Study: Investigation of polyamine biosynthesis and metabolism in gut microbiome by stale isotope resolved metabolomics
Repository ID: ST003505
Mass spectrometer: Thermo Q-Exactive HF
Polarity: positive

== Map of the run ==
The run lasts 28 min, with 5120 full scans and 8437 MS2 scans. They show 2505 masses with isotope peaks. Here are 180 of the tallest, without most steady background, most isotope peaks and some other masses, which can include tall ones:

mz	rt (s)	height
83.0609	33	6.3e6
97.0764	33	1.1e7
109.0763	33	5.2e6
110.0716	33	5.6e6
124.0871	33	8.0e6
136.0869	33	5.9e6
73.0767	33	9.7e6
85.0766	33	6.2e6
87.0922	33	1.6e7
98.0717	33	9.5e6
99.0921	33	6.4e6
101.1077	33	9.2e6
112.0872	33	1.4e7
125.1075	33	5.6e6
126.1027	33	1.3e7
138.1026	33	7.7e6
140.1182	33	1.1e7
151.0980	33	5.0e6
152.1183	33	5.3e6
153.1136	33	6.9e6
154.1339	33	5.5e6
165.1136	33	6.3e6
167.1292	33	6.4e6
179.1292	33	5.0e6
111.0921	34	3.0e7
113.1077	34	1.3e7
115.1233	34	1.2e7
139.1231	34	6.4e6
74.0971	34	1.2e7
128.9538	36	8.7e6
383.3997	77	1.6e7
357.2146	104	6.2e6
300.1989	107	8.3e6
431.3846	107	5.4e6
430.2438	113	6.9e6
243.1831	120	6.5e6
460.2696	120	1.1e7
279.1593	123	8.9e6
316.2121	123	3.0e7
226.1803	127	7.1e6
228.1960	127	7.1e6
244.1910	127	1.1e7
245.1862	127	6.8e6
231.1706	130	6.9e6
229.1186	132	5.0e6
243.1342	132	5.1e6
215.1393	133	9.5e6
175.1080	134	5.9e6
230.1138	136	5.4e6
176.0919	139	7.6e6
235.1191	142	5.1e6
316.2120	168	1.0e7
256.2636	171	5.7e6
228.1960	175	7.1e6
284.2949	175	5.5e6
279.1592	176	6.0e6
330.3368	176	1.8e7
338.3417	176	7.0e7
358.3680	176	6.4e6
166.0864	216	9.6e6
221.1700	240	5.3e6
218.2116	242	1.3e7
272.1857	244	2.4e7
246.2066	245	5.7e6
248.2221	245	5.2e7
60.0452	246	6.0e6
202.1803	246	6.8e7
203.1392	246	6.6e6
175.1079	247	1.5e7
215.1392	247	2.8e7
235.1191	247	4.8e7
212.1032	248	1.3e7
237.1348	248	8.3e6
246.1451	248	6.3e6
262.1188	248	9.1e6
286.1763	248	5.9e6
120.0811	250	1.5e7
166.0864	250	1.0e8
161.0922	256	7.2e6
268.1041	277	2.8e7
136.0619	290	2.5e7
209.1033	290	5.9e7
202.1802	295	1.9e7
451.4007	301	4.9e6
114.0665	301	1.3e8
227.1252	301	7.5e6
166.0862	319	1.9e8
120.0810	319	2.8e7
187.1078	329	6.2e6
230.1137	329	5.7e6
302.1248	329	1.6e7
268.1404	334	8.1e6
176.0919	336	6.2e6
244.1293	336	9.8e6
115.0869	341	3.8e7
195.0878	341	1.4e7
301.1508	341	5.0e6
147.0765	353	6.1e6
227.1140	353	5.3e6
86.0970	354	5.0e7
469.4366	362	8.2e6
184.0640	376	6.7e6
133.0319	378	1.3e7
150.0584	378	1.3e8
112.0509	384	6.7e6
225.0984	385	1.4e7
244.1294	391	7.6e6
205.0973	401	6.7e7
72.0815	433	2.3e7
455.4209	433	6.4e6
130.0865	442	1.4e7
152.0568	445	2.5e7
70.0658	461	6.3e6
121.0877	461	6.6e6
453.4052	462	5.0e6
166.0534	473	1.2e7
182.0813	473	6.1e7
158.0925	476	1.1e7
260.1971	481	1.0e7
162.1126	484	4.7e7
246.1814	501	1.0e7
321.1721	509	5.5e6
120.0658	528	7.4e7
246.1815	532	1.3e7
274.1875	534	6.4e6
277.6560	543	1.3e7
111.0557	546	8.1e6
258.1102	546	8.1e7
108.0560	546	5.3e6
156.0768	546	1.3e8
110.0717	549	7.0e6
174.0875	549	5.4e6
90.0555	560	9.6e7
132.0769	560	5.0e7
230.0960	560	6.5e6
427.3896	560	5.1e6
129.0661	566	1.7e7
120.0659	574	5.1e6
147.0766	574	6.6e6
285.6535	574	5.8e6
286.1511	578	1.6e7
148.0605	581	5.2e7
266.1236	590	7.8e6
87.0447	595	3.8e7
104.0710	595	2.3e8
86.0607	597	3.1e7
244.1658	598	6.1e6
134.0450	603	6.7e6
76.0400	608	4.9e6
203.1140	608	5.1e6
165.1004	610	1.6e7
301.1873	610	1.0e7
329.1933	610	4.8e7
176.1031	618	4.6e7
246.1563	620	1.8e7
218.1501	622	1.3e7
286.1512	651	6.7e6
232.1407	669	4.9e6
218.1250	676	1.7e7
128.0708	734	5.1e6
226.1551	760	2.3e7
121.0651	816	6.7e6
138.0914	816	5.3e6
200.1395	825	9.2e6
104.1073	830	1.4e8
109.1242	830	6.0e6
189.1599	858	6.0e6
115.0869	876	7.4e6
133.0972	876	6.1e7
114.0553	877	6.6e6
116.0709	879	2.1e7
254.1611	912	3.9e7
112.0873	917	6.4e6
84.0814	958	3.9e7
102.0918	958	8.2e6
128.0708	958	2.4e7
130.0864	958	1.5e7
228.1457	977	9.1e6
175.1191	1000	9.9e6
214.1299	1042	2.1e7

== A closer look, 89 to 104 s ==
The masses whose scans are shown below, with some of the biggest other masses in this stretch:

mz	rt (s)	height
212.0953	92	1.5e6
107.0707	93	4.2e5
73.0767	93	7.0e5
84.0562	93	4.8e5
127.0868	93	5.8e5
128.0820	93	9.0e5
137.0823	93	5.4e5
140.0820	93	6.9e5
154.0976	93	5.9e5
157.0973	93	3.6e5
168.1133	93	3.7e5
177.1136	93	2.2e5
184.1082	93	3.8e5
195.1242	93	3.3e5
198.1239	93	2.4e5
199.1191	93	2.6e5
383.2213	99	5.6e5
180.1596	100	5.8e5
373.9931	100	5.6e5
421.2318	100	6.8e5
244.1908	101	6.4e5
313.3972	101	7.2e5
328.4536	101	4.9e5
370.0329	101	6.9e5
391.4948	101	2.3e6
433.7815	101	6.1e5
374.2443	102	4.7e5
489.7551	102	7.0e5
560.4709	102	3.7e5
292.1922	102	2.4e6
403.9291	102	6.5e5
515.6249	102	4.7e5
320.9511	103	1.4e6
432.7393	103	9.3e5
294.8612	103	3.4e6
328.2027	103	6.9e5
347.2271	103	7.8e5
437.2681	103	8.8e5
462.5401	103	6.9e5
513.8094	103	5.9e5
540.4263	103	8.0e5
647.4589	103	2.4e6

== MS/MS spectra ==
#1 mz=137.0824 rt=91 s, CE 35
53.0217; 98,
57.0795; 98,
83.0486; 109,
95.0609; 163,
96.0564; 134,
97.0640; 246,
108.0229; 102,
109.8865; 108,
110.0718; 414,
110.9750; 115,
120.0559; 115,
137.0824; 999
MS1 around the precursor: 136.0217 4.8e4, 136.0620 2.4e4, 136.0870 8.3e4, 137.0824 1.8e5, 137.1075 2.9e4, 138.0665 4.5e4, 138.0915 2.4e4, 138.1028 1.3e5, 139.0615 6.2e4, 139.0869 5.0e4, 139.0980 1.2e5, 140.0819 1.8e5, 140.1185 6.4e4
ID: Ion formula C6H9N4+; adduct and structure open. (p = 0.99)

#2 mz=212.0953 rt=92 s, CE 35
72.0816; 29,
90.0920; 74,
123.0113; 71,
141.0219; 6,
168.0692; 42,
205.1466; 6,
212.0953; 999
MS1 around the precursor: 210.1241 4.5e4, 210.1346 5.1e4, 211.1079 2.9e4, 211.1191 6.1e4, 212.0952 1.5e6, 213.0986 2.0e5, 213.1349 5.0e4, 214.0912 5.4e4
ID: Ion formula C7H18NO4S+; adduct and structure open. (p = 1.00)

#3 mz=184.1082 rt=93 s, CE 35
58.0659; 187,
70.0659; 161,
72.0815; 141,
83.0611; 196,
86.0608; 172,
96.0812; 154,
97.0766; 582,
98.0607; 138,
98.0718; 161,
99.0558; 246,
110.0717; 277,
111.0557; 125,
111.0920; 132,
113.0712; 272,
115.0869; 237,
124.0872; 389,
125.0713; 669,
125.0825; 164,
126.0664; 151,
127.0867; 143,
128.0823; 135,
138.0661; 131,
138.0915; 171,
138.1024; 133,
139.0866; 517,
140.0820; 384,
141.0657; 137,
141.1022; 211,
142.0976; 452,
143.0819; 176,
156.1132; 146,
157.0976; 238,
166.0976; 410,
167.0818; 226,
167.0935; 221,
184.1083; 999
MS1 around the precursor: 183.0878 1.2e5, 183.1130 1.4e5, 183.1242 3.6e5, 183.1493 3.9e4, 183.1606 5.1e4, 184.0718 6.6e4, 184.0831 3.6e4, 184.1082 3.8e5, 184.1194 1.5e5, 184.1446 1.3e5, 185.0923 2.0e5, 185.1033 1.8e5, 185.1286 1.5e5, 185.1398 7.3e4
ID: Precursor loses H2O to 166.0976, C2H2O to 142.0976, CH3NO to 139.0866, C2H4O2 to 124.0872. C8H14N3O2+; most likely C8H13N3O2 as [M+H]+. No structure assigned. (p = 0.84) The spectrum may be mixed.

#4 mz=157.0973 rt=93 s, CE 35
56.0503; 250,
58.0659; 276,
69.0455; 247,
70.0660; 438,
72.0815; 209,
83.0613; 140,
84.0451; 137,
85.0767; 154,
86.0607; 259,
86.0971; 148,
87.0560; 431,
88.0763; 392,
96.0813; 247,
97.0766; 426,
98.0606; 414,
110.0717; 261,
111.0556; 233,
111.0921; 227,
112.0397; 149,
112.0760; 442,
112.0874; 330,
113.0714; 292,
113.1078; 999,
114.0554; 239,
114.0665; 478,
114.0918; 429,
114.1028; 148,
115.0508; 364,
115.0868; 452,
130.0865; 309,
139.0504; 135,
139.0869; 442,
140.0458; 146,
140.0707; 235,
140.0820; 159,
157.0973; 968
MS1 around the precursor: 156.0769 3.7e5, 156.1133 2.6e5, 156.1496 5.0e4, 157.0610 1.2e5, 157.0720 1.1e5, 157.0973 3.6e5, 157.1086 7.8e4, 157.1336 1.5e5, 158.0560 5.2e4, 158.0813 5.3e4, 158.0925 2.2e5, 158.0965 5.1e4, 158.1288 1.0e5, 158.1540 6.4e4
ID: Precursor loses H2O to 139.0869, C2H2O to 115.0868, CO2 to 113.1078, CH3NO to 112.0760. C7H13N2O2+; most likely C7H12N2O2 as [M+H]+. No structure assigned. (p = 0.84) The spectrum may be mixed.

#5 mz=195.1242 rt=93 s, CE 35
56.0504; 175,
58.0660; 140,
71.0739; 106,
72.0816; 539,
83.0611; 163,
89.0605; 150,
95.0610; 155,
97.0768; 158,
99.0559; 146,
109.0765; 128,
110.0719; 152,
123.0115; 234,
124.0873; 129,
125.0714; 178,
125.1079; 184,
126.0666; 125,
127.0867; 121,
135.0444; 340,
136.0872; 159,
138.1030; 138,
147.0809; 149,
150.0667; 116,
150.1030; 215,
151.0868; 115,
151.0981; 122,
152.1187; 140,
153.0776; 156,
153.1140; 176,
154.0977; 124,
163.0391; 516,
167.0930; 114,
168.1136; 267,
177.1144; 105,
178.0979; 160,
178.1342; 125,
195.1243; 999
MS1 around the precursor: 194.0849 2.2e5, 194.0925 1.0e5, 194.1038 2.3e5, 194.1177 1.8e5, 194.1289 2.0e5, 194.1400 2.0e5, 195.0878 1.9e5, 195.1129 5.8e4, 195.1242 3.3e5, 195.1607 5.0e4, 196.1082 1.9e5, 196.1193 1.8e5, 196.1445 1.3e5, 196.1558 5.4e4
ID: Ion formula C9H15N4O+; adduct and structure open. Another ion of the same compound would help confirm this. (p = 0.98)

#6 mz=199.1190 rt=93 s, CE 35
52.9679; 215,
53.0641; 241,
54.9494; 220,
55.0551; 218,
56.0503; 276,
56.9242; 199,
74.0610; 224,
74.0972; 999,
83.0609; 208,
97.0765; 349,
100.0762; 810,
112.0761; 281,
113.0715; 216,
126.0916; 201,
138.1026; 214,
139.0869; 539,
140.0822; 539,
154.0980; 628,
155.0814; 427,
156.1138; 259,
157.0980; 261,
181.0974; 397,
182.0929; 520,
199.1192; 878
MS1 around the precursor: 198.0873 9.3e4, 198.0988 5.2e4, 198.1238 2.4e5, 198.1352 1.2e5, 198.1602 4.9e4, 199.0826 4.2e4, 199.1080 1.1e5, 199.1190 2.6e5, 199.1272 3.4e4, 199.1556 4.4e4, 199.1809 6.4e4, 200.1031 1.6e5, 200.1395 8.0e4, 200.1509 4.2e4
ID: Ion formula C8H15N4O2+; adduct and structure open. (p = 1.00)

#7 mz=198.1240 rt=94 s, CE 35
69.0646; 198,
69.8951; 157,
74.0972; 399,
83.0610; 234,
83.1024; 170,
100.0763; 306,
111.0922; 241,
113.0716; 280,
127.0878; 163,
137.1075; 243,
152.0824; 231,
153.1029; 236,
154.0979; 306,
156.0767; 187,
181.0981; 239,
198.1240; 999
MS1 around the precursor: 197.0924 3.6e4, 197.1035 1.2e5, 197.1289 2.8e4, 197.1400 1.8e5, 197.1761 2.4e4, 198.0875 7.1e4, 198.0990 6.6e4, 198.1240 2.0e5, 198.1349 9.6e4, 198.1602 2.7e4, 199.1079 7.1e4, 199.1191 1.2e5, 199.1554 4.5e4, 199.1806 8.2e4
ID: Precursor loses NH3 to 181.0981, C3H6 to 156.0767, CH3NO to 153.1029, C2H6O to 152.0824. Best ion formula, uncertain: C9H16N3O2+. (p = 0.81) The spectrum may be mixed.

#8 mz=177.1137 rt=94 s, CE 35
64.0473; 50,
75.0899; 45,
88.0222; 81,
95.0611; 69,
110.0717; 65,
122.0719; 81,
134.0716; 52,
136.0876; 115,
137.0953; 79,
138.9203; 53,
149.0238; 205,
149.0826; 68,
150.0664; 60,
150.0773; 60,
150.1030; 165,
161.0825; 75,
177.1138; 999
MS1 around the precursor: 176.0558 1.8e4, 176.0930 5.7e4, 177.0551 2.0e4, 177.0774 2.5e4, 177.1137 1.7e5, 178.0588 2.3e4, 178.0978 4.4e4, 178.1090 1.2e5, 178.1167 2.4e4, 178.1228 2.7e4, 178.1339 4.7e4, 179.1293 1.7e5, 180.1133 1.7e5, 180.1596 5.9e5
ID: Precursor loses HCN to 150.1030, C2H4 to 149.0826. Best ion formula, uncertain: C9H13N4+. This spectrum alone may not be enough to confirm it. (p = 0.76)

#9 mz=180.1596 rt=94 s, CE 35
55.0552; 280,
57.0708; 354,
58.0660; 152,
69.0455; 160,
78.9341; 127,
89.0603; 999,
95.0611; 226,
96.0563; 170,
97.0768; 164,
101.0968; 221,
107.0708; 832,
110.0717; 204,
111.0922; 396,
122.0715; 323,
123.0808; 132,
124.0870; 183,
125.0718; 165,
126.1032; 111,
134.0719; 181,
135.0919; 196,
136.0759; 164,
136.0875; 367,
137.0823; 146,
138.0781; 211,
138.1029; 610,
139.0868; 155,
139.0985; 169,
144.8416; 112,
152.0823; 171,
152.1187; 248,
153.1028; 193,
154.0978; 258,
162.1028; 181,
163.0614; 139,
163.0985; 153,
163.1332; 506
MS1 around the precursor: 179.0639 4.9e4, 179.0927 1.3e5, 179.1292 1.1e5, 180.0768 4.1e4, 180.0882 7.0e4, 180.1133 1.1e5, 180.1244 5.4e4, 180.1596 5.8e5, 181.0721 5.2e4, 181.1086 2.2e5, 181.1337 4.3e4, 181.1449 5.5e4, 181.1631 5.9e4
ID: Precursor loses NH3 to 163.1332. Low-mass fragments fit 163.1332 C8H19O3+, 107.0708 C4H11O3+.

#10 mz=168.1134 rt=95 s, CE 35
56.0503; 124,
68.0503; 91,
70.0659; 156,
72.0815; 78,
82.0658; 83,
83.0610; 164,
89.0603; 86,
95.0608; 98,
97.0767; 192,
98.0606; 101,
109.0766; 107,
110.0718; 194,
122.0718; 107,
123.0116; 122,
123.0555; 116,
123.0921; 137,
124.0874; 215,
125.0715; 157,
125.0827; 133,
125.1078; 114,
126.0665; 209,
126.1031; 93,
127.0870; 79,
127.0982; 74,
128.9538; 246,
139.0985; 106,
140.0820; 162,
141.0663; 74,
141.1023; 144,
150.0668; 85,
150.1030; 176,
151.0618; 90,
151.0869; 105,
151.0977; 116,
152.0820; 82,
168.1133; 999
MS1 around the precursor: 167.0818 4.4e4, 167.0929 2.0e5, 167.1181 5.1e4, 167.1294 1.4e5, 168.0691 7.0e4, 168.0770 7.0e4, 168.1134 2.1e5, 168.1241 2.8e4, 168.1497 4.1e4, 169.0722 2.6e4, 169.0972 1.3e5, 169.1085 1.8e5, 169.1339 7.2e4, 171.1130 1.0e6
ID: Precursor loses H2O to 150.1030, HCN to 141.1023, C2H4 to 140.0820, C3H6 to 126.0665. Best ion formula, uncertain: C8H14N3O+. (p = 0.81) The spectrum may be mixed.

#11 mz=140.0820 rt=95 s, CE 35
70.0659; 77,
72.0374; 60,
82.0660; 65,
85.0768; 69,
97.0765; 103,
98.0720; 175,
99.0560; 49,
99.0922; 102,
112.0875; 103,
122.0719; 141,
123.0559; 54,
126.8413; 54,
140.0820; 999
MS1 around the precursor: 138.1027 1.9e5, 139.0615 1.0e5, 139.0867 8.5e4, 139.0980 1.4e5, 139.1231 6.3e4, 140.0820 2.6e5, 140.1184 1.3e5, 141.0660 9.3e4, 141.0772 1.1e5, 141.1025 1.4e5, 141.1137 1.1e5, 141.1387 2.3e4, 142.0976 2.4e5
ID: Ion formula C6H10N3O+; adduct and structure open. (p = 0.99)

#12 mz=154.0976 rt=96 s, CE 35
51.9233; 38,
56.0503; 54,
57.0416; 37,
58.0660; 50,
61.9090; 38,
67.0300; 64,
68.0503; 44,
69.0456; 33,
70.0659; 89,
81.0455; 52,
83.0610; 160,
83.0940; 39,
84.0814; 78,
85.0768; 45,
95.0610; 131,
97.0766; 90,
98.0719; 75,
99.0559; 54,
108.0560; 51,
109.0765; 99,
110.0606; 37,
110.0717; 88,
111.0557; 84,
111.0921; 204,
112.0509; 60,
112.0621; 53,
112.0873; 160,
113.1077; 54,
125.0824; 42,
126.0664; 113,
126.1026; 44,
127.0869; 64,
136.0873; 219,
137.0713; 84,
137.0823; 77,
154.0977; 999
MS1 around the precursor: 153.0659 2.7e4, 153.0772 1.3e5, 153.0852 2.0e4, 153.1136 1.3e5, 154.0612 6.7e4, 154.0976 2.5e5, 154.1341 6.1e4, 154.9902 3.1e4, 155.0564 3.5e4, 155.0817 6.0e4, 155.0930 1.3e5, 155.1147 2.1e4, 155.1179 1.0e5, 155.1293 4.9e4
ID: Ion formula C7H12N3O+; adduct and structure open. (p = 1.00)

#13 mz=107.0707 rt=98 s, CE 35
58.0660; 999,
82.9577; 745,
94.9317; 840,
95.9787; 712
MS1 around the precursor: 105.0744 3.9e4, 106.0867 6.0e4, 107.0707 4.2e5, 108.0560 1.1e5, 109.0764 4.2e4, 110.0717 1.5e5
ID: Best ion formula, uncertain: C4H11O3+. Possibly formed in the source. Some main peaks are unassigned, so the spectrum may be mixed.

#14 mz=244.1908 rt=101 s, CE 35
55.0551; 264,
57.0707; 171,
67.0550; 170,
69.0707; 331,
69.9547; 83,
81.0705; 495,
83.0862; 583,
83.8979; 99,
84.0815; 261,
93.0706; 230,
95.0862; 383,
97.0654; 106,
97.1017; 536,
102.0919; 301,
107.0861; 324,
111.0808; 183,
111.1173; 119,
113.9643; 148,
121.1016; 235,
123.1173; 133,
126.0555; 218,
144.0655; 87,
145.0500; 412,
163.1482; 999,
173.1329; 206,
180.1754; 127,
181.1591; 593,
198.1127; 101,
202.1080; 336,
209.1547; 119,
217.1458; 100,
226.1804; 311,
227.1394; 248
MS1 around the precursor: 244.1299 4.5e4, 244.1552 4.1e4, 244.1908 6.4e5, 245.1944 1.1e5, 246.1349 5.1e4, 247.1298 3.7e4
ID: Precursor loses H2O to 226.1804, H2O + NH3 to 209.1547, CH2O2 + H2O to 180.1754. C13H26NO3+; most likely C13H25NO3 as [M+H]+. No structure assigned. (p = 0.87).
Candidates for C13H25NO3 [M+H]+, with the chance of each:
  13-amino-13-oxotridecanoic acid, NC(=O)CCCCCCCCCCCC(=O)O (in silico) (0.13)
  other (0.87)

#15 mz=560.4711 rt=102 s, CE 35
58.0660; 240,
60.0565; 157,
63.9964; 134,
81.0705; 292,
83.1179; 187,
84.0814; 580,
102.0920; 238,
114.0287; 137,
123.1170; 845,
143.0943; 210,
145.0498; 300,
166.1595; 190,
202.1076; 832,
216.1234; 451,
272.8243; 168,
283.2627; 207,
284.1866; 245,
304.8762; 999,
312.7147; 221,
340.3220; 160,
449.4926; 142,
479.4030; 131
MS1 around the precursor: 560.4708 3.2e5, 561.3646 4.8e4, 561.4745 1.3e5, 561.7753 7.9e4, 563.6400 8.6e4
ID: Low-mass fragments fit 166.1595 C11H20N+, 123.1170 C9H15+, 102.0920 C5H12NO+, 84.0814 C5H10N+, 81.0705 C6H9+.

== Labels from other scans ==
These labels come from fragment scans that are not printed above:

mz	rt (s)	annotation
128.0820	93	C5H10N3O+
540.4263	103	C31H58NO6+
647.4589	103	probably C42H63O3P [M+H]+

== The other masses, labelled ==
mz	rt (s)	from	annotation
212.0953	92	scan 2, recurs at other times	C7H18NO4S+ (perhaps background, or a peak's tail)
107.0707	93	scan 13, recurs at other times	tentatively C4H11O3+ (the spectrum may be mixed) (perhaps background, or a peak's tail)
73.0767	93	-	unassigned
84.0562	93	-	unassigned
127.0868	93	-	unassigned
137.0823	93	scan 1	C6H9N4+
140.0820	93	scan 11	C6H10N3O+
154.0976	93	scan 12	C7H12N3O+
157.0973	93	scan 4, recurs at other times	probably C7H12N2O2 [M+H]+ (the spectrum may be mixed) (perhaps background, or a peak's tail)
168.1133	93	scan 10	tentatively C8H14N3O+ (the spectrum may be mixed)
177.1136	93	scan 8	tentatively C9H13N4+
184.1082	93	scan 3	probably C8H13N3O2 [M+H]+ (the spectrum may be mixed)
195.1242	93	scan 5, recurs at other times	probably C9H15N4O+ (perhaps background, or a peak's tail)
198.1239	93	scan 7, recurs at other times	tentatively C9H16N3O2+ (the spectrum may be mixed) (perhaps background, or a peak's tail)
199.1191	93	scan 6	C8H15N4O2+
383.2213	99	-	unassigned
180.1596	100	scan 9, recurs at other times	unassigned (perhaps background, or a peak's tail)
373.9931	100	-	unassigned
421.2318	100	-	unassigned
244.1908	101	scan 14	probably C13H25NO3 [M+H]+
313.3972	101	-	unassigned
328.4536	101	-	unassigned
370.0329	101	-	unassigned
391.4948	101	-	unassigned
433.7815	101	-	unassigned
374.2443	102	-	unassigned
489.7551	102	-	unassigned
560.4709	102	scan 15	unassigned
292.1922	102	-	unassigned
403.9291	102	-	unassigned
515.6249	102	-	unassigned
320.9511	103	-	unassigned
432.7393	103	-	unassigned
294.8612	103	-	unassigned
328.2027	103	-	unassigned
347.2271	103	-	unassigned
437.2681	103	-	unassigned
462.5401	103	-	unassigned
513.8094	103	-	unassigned